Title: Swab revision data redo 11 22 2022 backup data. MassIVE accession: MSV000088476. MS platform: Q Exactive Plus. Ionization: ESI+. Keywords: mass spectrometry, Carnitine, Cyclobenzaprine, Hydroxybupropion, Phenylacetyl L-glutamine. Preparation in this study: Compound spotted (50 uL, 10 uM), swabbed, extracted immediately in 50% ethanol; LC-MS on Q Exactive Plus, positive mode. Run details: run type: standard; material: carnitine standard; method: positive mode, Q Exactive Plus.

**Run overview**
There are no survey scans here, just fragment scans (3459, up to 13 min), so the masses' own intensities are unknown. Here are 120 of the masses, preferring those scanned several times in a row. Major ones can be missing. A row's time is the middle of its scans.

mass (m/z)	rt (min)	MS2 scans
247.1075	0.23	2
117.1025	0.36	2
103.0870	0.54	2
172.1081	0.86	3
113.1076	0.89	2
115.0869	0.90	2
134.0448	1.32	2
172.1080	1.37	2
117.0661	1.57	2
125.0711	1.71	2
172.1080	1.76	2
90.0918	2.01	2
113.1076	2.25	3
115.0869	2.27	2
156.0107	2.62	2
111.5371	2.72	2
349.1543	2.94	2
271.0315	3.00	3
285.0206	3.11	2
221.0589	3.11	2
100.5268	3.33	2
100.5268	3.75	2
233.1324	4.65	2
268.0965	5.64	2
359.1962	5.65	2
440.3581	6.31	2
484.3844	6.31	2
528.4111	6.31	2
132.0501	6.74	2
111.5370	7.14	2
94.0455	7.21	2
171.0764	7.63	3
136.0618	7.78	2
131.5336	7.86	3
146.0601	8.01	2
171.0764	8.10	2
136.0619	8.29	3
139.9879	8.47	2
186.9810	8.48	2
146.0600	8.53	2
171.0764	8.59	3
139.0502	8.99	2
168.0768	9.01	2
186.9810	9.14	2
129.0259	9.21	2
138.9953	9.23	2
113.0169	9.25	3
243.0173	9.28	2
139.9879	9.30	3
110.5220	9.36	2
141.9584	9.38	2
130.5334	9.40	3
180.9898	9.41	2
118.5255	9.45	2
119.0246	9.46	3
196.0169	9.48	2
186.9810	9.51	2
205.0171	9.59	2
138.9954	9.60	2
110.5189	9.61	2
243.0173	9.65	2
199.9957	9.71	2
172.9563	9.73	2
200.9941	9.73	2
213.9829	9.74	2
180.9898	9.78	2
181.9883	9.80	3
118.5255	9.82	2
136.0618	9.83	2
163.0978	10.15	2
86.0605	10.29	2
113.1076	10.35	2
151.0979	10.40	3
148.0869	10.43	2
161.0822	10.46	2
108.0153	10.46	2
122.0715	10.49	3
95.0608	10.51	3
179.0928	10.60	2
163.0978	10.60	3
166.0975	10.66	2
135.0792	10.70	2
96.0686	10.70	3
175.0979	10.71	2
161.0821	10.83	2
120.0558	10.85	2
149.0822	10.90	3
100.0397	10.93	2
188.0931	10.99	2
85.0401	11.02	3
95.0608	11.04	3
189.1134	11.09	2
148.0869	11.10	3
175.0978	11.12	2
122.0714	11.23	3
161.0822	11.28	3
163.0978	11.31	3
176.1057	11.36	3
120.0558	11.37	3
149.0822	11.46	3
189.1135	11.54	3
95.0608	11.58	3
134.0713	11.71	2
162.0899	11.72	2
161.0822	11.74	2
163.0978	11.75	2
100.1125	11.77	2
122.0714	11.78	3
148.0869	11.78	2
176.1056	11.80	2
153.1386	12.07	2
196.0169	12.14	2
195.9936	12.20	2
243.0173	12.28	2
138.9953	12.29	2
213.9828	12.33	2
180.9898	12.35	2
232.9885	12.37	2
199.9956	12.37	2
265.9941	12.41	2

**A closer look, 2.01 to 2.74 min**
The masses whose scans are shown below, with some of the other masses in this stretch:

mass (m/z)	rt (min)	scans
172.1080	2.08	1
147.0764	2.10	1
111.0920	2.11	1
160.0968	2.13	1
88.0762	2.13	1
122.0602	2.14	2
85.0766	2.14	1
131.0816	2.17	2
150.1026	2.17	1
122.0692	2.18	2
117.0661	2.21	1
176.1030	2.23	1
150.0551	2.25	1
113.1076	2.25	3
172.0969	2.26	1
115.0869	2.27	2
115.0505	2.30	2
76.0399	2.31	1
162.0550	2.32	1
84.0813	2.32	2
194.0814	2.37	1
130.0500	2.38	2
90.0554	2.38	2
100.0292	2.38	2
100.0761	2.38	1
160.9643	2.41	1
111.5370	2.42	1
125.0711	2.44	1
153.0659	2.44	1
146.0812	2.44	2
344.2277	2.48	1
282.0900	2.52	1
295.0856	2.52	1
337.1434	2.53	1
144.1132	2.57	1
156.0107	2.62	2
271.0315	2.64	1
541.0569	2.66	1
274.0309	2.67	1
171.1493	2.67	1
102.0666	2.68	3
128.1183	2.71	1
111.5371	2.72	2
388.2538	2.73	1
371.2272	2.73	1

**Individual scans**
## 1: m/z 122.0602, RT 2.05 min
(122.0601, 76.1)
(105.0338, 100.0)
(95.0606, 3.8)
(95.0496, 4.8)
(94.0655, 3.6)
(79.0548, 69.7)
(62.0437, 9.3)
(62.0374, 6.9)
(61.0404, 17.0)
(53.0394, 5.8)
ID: Composition C7H8NO+; not identified further. Confidence 1.00. Class: Benzene and substituted derivatives.
Fragment ions: 122.0601 C7H8NO+ precursor; 105.0338 C7H5O+ loss of NH3; 95.0496 C6H7O+ loss of HCN; 79.0548 C6H7+ loss of HNCO; 53.0394 C4H5+ loss of C3H3NO

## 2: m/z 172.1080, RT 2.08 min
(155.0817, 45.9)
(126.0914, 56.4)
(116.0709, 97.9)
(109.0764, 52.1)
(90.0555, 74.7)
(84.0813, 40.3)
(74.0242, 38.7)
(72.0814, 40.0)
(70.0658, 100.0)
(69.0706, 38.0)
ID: Likely formula C7H13N3O2 ([M+H]+, ion C7H14N3O2+). Confidence 0.85.
Fragment ions: 155.0817 C7H11N2O2+ loss of NH3; 116.0709 C5H10NO2+ loss of C2H4N2; 109.0764 C6H9N2+ loss of CH5NO2; 90.0555 C3H8NO2+ loss of C4H6N2; 84.0813 C5H10N+ loss of C2H4N2O2; 74.0242 C2H4NO2+ loss of C5H10N2; 72.0814 C4H10N+ loss of C3H4N2O2; 70.0658 C4H8N+ loss of C3H6N2O2; 69.0706 C5H9+ loss of C2H5N3O2

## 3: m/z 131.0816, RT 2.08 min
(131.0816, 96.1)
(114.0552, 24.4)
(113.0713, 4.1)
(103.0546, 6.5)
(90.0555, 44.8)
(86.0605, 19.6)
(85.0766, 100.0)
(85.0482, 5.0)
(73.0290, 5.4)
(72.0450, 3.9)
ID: Composition C5H11N2O2+; not identified further. Confidence 1.00. Class: Carboxylic acids and derivatives.
Fragment ions: 131.0816 C5H11N2O2+ precursor; 114.0552 C5H8NO2+ loss of NH3; 113.0713 C5H9N2O+ loss of H2O; 90.0555 C3H8NO2+ loss of C2H3N; 86.0605 C4H8NO+ loss of CH3NO; 85.0766 C4H9N2+ loss of CH2O2; 73.0290 C3H5O2+ loss of C2H6N2

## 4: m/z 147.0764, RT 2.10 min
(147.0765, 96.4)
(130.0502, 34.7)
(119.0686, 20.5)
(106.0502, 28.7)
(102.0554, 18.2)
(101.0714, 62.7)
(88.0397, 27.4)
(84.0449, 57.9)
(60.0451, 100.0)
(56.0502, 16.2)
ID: Likely formula C5H10N2O3 ([M+H]+, ion C5H11N2O3+). Confidence 0.80. Class: Carboxylic acids and derivatives.
Fragment ions: 147.0765 C5H11N2O3+ precursor; 130.0502 C5H8NO3+ loss of NH3; 106.0502 C3H8NO3+ loss of C2H3N; 102.0554 C4H8NO2+ loss of CH3NO; 101.0714 C4H9N2O+ loss of CH2O2; 88.0397 C3H6NO2+ loss of C2H5NO; 84.0449 C4H6NO+ loss of CH5NO2; 60.0451 C2H6NO+ loss of C3H5NO2; 56.0502 C3H6N+ loss of C2H5NO3

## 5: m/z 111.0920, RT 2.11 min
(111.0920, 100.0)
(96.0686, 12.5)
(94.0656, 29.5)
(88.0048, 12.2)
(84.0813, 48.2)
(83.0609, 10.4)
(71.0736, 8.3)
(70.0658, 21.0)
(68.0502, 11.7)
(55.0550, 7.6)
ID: Composition C6H11N2+; not identified further. Confidence 1.00.
Fragment ions: 111.0920 C6H11N2+ precursor; 94.0656 C6H8N+ loss of NH3; 84.0813 C5H10N+ loss of HCN; 83.0609 C4H7N2+ loss of C2H4; 70.0658 C4H8N+ loss of C2H3N; 68.0502 C4H6N+ loss of C2H5N; 55.0550 C4H7+ loss of C2H4N2

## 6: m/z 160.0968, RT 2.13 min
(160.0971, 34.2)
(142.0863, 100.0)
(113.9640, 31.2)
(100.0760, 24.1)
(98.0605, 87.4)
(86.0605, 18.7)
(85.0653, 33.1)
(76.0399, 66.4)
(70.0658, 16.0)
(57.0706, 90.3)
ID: Likely formula C7H13NO3 ([M+H]+, ion C7H14NO3+). Confidence 0.97.
Fragment ions: 160.0971 C7H14NO3+ precursor; 142.0863 C7H12NO2+ loss of H2O; 100.0760 C5H10NO+ loss of C2H4O2; 98.0605 C5H8NO+ loss of C2H6O2; 86.0605 C4H8NO+ loss of C3H6O2; 85.0653 C5H9O+ loss of C2H5NO2; 76.0399 C2H6NO2+ loss of C5H8O; 70.0658 C4H8N+ loss of C3H6O3; 57.0706 C4H9+ loss of C3H5NO3

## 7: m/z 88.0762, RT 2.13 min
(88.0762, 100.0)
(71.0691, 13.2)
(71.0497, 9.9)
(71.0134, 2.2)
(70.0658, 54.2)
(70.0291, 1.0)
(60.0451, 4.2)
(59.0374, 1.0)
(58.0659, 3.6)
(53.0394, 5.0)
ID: Likely formula C4H9NO ([M+H]+, ion C4H10NO+). Confidence 0.78.
Possible structures for C4H9NO [M+H]+ (probability): 2-methylazetidin-2-ol, CC1(O)CCN1: 0.07; 3-aminobut-3-en-2-ol, C=C(N)C(C)O: 0.05; 1-imino-2-methylpropan-2-ol, CC(C)(O)C=N: 0.03; not listed: 0.85
Fragment ions: 88.0762 C4H10NO+ precursor; 71.0497 C4H7O+ loss of NH3; 70.0658 C4H8N+ loss of H2O; 60.0451 C2H6NO+ loss of C2H4; 58.0659 C3H8N+ loss of CH2O; 53.0394 C4H5+ loss of H2O + NH3

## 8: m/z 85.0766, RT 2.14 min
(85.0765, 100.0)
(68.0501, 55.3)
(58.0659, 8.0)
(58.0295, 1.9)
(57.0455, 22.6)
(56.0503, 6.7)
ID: Likely formula C4H8N2 ([M+H]+, ion C4H9N2+). Confidence 0.97.
Fragment ions: 85.0765 C4H9N2+ precursor; 68.0501 C4H6N+ loss of NH3; 58.0659 C3H8N+ loss of HCN; 57.0455 C2H5N2+ loss of C2H4; 56.0503 C3H6N+ loss of CH3N

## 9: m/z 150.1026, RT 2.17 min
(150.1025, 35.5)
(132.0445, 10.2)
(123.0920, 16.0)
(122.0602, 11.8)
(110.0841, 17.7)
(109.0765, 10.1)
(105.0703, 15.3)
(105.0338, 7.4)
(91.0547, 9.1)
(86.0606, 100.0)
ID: Likely formula C8H11N3 ([M+H]+, ion C8H12N3+).

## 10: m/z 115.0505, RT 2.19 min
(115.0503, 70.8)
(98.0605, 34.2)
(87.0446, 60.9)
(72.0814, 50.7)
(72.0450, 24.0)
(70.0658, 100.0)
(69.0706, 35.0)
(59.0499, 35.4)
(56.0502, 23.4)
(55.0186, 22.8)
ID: Likely formula C4H6N2O2 ([M+H]+, ion C4H7N2O2+).

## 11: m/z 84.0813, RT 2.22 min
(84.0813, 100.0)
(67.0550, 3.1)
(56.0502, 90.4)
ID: Composition C5H10N+; not identified further. Confidence 0.91.
Possible structures for C5H9N [M+H]+ (probability): Pentanenitrile, CCCCC#N: 0.16; 2-methyl-3-methylideneazetidine, C=C1CNC1C: 0.04; not listed: 0.80
Fragment ions: 84.0813 C5H10N+ precursor; 56.0502 C3H6N+ loss of C2H4

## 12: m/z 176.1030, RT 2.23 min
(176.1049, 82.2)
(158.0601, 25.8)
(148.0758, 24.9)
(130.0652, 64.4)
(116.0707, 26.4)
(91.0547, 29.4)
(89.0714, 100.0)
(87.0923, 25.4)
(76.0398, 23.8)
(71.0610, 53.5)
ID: Best ion formula, uncertain: C6H14N3O3+.

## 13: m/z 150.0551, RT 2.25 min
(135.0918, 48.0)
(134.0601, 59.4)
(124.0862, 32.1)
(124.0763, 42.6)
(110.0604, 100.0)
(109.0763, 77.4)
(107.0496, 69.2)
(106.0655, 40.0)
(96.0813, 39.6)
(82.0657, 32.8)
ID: Composition C8H8NO2+; not identified further. Much of the strong signal is not assigned to this ion.

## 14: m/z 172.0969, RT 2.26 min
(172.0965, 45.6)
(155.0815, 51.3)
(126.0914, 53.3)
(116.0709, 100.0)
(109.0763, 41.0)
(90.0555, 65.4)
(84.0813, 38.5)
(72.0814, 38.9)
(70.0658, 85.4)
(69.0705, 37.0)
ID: Likely formula C8H13NO3 ([M+H]+, ion C8H14NO3+). Confidence 0.85.
Fragment ions: 172.0965 C8H14NO3+ precursor; 126.0914 C7H12NO+ loss of CH2O2; 116.0709 C5H10NO2+ loss of C3H4O; 90.0555 C3H8NO2+ loss of C5H6O; 84.0813 C5H10N+ loss of C3H4O3; 72.0814 C4H10N+ loss of C4H4O3; 70.0658 C4H8N+ loss of C4H6O3; 69.0705 C5H9+ loss of C3H5NO3

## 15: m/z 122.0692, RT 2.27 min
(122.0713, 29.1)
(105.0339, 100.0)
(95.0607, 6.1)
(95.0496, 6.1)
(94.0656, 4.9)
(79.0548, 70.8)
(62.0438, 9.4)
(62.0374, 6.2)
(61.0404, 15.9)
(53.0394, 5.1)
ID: Fragments with one fitting formula: 53.0394 C4H5+.

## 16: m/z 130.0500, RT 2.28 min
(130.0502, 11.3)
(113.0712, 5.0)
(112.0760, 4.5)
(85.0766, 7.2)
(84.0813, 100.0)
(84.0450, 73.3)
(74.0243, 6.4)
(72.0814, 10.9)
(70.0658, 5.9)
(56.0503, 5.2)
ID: Composition C5H8NO3+; not identified further.

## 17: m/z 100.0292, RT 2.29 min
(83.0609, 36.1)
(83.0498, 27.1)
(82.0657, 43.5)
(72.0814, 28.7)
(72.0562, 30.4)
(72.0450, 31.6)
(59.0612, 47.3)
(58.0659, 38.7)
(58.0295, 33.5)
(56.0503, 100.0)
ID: Fragments with one fitting formula: 58.0295 C2H4NO+.

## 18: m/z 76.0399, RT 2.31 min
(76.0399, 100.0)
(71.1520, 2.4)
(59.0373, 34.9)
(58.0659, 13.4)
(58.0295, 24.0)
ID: Likely formula C2H5NO2 ([M+H]+, ion C2H6NO2+). Confidence 0.99.
Possible structures for C2H5NO2 [M+H]+ (probability): aci-nitroethane, CC=[N+]([O-])O: 0.22; Acetohydroxamic acid, CC(=O)NO: 0.11; N-hydroxy-N-methylformamide, CN(O)C=O: 0.04; N-methoxymethanimine oxide, C=[N+]([O-])OC: 0.03; not listed: 0.60
Fragment ions: 76.0399 C2H6NO2+ precursor; 58.0295 C2H4NO+ loss of H2O

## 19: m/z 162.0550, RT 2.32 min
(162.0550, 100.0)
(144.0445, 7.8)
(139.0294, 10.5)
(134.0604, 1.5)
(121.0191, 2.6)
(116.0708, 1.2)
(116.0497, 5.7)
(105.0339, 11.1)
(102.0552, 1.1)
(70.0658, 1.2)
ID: Likely formula C9H7NO2 ([M+H]+, ion C9H8NO2+). Confidence 0.96.
Fragment ions: 162.0550 C9H8NO2+ precursor; 144.0445 C9H6NO+ loss of H2O; 134.0604 C8H8NO+ loss of CO; 116.0497 C8H6N+ loss of CH2O2; 105.0339 C7H5O+ loss of C2H3NO

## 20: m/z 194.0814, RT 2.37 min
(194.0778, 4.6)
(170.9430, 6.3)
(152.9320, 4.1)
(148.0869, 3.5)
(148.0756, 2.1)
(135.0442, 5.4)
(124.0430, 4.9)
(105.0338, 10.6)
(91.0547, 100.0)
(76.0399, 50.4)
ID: Tentatively Phenylacetylglycine, O=C(O)CNC(=O)Cc1ccccc1 or a related isomer (C10H11NO3, [M+H]+). Confidence 0.52.
Possible structures for C10H11NO3 [M+H]+ (probability): Phenylacetylglycine, O=C(O)CNC(=O)Cc1ccccc1: 0.36; not listed: 0.64
Fragment ions: 135.0442 C8H7O2+ loss of C2H5NO; 105.0338 C7H5O+ loss of C3H7NO2; 91.0547 C7H7+ loss of C3H5NO3; 76.0399 C2H6NO2+ loss of C8H6O

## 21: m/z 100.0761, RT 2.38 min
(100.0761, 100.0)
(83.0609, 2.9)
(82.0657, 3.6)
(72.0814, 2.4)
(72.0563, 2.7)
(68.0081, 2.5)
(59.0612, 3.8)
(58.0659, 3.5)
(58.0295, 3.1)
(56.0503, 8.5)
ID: Composition C5H10NO+; not identified further. Confidence 1.00.
Fragment ions: 100.0761 C5H10NO+ precursor; 82.0657 C5H8N+ loss of H2O; 72.0814 C4H10N+ loss of CO; 58.0659 C3H8N+ loss of C2H2O; 58.0295 C2H4NO+ loss of C3H6; 56.0503 C3H6N+ loss of C2H4O

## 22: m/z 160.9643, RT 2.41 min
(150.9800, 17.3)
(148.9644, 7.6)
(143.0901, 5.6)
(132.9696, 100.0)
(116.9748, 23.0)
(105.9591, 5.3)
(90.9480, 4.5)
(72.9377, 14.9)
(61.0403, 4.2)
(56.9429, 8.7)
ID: Likely inorganic or metal-containing ion. Confidence 0.80.

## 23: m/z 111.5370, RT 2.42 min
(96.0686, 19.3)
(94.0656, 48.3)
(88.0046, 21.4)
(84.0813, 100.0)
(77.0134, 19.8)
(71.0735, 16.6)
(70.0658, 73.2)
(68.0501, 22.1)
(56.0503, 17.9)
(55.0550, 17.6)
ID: Not annotated.

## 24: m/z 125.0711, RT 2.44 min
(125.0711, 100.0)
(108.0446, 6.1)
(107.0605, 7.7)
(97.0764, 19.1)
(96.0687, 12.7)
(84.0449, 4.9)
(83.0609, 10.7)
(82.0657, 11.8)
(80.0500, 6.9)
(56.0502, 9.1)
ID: Composition C6H9N2O+; not identified further. Confidence 1.00.
Fragment ions: 125.0711 C6H9N2O+ precursor; 108.0446 C6H6NO+ loss of NH3; 107.0605 C6H7N2+ loss of H2O; 97.0764 C5H9N2+ loss of CO; 84.0449 C4H6NO+ loss of C2H3N; 83.0609 C4H7N2+ loss of C2H2O; 82.0657 C5H8N+ loss of HNCO; 80.0500 C5H6N+ loss of CH3NO; 56.0502 C3H6N+ loss of C3H3NO

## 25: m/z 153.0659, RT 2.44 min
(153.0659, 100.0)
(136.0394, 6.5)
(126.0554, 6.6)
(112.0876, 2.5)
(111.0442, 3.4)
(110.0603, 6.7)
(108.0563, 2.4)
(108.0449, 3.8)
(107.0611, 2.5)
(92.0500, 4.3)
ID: Likely formula C7H8N2O2 ([M+H]+, ion C7H9N2O2+). Confidence 0.91.
Fragment ions: 153.0659 C7H9N2O2+ precursor; 136.0394 C7H6NO2+ loss of NH3; 126.0554 C6H8NO2+ loss of HCN; 111.0442 C6H7O2+ loss of CH2N2; 110.0603 C6H8NO+ loss of HNCO; 108.0449 C6H6NO+ loss of CH3NO; 107.0611 C6H7N2+ loss of CH2O2; 92.0500 C6H6N+ loss of CH3NO2

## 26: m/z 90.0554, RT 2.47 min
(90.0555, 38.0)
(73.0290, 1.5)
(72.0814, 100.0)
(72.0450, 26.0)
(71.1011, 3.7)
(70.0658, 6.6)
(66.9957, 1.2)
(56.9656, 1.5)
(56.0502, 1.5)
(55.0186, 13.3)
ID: Composition C3H8NO2+; not identified further.

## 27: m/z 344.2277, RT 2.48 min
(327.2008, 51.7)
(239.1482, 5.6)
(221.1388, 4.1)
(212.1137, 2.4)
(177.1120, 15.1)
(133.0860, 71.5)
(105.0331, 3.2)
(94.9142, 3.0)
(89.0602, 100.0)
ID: heptaethylene glycol, OCCOCCOCCOCCOCCOCCOCCO; C14H30O8, [M+NH4]+. No standard was run. Confidence 0.96. Class: Organooxygen compounds.
Possible structures for C14H30O8 [M+NH4]+ (probability): heptaethylene glycol, OCCOCCOCCOCCOCCOCCOCCO: 0.96; not listed: 0.04
Fragment ions: 327.2008 C14H31O8+ loss of NH3; 239.1482 C10H23O6+ (piece *OCCOCCOCCOCCOCCO); 177.1120 C8H17O4+ (piece *CCOCCOCCOCCO); 133.0860 C6H13O3+ (piece *CCOCCOCCO); 89.0602 C4H9O2+ (piece *CCOCCO)

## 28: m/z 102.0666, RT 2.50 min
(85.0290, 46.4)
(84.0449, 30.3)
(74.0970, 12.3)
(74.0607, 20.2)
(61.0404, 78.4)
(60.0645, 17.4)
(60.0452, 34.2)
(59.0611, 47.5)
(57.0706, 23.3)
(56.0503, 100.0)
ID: Best ion formula, uncertain: C3H8N3O+. This spectrum alone may not be enough to confirm it.

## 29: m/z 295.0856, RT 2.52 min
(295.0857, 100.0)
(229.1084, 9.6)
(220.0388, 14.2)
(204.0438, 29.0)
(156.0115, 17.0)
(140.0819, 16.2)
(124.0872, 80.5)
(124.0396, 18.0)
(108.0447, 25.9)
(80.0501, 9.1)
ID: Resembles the [M+H]+ spectrum of Sulfisomidine (Cc1cc(NS(=O)(=O)c2ccc(N)cc2)nc(C)n1, m/z 279.0910); the precursor differs by +O. 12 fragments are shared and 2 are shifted. Ion C12H15N4O3S+, neutral C12H14N4O3S. The formula is firmer than the structure.
Fragment ions: 295.0857 C12H15N4O3S+ precursor; 229.1084 C12H13N4O+ loss of H2O2S; 204.0438 C6H10N3O3S+ loss of C6H5N; 156.0115 C6H6NO2S+ loss of C6H9N3O; 140.0819 C6H10N3O+ loss of C6H5NO2S; 124.0872 C6H10N3+ loss of C6H5NO3S; 124.0396 C6H6NO2+ loss of C6H9N3OS; 108.0447 C6H6NO+ loss of C6H9N3O2S

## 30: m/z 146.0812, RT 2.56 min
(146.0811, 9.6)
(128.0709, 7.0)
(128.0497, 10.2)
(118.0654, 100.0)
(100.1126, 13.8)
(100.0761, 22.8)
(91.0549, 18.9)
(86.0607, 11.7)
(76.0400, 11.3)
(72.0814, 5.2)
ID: Likely formula C6H11NO3 ([M+H]+, ion C6H12NO3+).

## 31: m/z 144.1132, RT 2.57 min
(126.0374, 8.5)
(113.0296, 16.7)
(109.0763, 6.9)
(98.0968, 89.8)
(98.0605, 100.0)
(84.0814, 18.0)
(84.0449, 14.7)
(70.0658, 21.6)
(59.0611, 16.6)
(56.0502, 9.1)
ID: Likely formula C6H13N3O ([M+H]+, ion C6H14N3O+). Confidence 0.84.
Fragment ions: 109.0763 C6H9N2+ loss of H2O + NH3; 98.0605 C5H8NO+ loss of CH6N2; 84.0814 C5H10N+ loss of CH4N2O; 84.0449 C4H6NO+ loss of C2H8N2; 70.0658 C4H8N+ loss of C2H6N2O; 59.0611 C2H7N2+ loss of C4H7NO; 56.0502 C3H6N+ loss of C3H8N2O

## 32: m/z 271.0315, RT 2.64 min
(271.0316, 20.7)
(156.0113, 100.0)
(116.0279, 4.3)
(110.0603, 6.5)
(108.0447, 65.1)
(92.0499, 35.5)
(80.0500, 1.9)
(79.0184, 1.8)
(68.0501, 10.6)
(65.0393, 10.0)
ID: [M+H]+, C9H10N4O2S2, Cc1nnc(NS(=O)(=O)c2ccc(N)cc2)s1, sulfamethizole [level 2]. Belongs to Benzene and substituted derivatives.
Fragment ions: 271.0316 C9H11N4O2S2+ precursor; 156.0113 C6H6NO2S+ (piece *S(=O)(=O)c1ccc(N)cc1); 116.0279 C3H6N3S+ loss of C6H5NO2S; 110.0603 C6H8NO+ loss of C3H3N3OS2; 108.0447 C6H6NO+ loss of C3H5N3OS2; 92.0499 C6H6N+ (piece *c1ccc(N)cc1); 68.0501 C4H6N+; 65.0393 C5H5+

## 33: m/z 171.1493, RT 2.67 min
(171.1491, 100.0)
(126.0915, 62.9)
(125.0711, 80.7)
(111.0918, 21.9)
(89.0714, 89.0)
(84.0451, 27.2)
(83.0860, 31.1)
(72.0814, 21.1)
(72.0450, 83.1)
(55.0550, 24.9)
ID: Likely formula C9H18N2O ([M+H]+, ion C9H19N2O+). Confidence 0.83.
Fragment ions: 171.1491 C9H19N2O+ precursor; 126.0915 C7H12NO+ loss of C2H7N; 111.0918 C6H11N2+ loss of C3H8O; 89.0714 C3H9N2O+ loss of C6H10; 84.0451 C4H6NO+ loss of C5H13N; 83.0860 C6H11+ loss of C3H8N2O; 72.0814 C4H10N+ loss of C5H9NO; 72.0450 C3H6NO+ loss of C6H13N; 55.0550 C4H7+ loss of C5H12N2O

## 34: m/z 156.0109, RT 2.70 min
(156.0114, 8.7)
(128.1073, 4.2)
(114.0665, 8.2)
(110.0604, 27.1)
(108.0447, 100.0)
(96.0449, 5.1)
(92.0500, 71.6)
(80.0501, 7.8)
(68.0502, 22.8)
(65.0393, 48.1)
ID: Composition C6H6NO2S+; not identified further. Confidence 1.00. Class: Benzene and substituted derivatives.
Fragment ions: 156.0114 C6H6NO2S+ precursor; 108.0447 C6H6NO+ loss of OS; 96.0449 C5H6NO+ loss of COS; 92.0500 C6H6N+ loss of O2S; 80.0501 C5H6N+ loss of CO2S; 68.0502 C4H6N+ loss of C2O2S; 65.0393 C5H5+ loss of CHNO2S

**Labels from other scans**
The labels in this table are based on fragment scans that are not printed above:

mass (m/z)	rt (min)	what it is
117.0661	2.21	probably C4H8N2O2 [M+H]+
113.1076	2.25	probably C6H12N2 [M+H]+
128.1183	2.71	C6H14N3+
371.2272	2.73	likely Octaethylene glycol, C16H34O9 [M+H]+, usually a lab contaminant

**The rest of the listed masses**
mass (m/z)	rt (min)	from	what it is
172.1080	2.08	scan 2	probably C7H13N3O2 [M+H]+
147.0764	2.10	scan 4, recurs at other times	probably C5H10N2O3 [M+H]+ (perhaps background, or a peak's tail)
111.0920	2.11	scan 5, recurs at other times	C6H11N2+ (perhaps background, or a peak's tail)
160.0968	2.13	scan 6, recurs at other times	probably C7H13NO3 [M+H]+ (perhaps background, or a peak's tail)
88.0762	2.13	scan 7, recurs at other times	probably C4H9NO [M+H]+ (perhaps background, or a peak's tail)
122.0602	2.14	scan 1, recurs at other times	C7H8NO+ (perhaps background, or a peak's tail)
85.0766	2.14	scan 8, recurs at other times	probably C4H8N2 [M+H]+ (perhaps background, or a peak's tail)
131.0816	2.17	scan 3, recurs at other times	C5H11N2O2+ (perhaps background, or a peak's tail)
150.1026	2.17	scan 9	probably C8H11N3 [M+H]+
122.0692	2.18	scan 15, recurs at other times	unlabelled (perhaps background, or a peak's tail)
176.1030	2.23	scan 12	tentatively C6H14N3O3+
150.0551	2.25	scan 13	probably C8H8NO2+ (the spectrum may be mixed)
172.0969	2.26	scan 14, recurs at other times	probably C8H13NO3 [M+H]+ (perhaps background, or a peak's tail)
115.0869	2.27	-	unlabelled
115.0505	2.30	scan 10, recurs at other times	probably C4H6N2O2 [M+H]+ (perhaps background, or a peak's tail)
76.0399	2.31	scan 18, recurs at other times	probably C2H5NO2 [M+H]+ (perhaps background, or a peak's tail)
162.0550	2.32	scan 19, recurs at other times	probably C9H7NO2 [M+H]+ (perhaps background, or a peak's tail)
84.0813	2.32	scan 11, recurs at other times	C5H10N+ (perhaps background, or a peak's tail)
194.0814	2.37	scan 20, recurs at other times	tentatively Phenylacetylglycine or an isomer, C10H11NO3 [M+H]+ (perhaps background, or a peak's tail)
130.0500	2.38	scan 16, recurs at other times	probably C5H8NO3+ (perhaps background, or a peak's tail)
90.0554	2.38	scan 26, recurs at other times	probably C3H8NO2+ (perhaps background, or a peak's tail)
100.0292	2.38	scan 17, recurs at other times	unlabelled (perhaps background, or a peak's tail)
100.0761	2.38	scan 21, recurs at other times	C5H10NO+ (perhaps background, or a peak's tail)
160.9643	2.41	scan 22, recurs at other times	probably an inorganic or metal-containing ion (perhaps background, or a peak's tail)
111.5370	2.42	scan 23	unlabelled
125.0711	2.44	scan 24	C6H9N2O+
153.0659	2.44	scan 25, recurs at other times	probably C7H8N2O2 [M+H]+ (perhaps background, or a peak's tail)
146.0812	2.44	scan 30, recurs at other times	probably C6H11NO3 [M+H]+ (perhaps background, or a peak's tail)
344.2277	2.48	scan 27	heptaethylene glycol, C14H30O8 [M+NH4]+, usually a lab contaminant
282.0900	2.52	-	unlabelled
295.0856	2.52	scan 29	probably C12H14N4O3S [M+H]+
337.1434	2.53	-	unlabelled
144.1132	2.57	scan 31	probably C6H13N3O [M+H]+
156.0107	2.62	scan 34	C6H6NO2S+
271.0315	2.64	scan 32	putatively sulfamethizole, C9H10N4O2S2 [M+H]+, often an added standard
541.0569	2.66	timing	probably [2M+H]+ of the molecule that gives 271.0315 (putatively sulfamethizole), often an added standard
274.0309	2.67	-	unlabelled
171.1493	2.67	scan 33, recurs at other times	probably C9H18N2O [M+H]+ (perhaps background, or a peak's tail)
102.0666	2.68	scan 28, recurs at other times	tentatively C3H8N3O+ (perhaps background, or a peak's tail)
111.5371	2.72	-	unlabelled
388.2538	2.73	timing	probably [M+NH4]+ of the molecule that gives 371.2272 (likely Octaethylene glycol), usually a lab contaminant

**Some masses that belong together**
- At 2.64 min, 2 masses probably come from one molecule, putatively sulfamethizole (C9H10N4O2S2), often an added standard: 271.0315 [M+H]+ and 541.0569 [2M+H]+.
- At 2.73 min, 2 masses probably come from one molecule, likely Octaethylene glycol (C16H34O9), usually a lab contaminant: 371.2272 [M+H]+ and 388.2538 [M+NH4]+.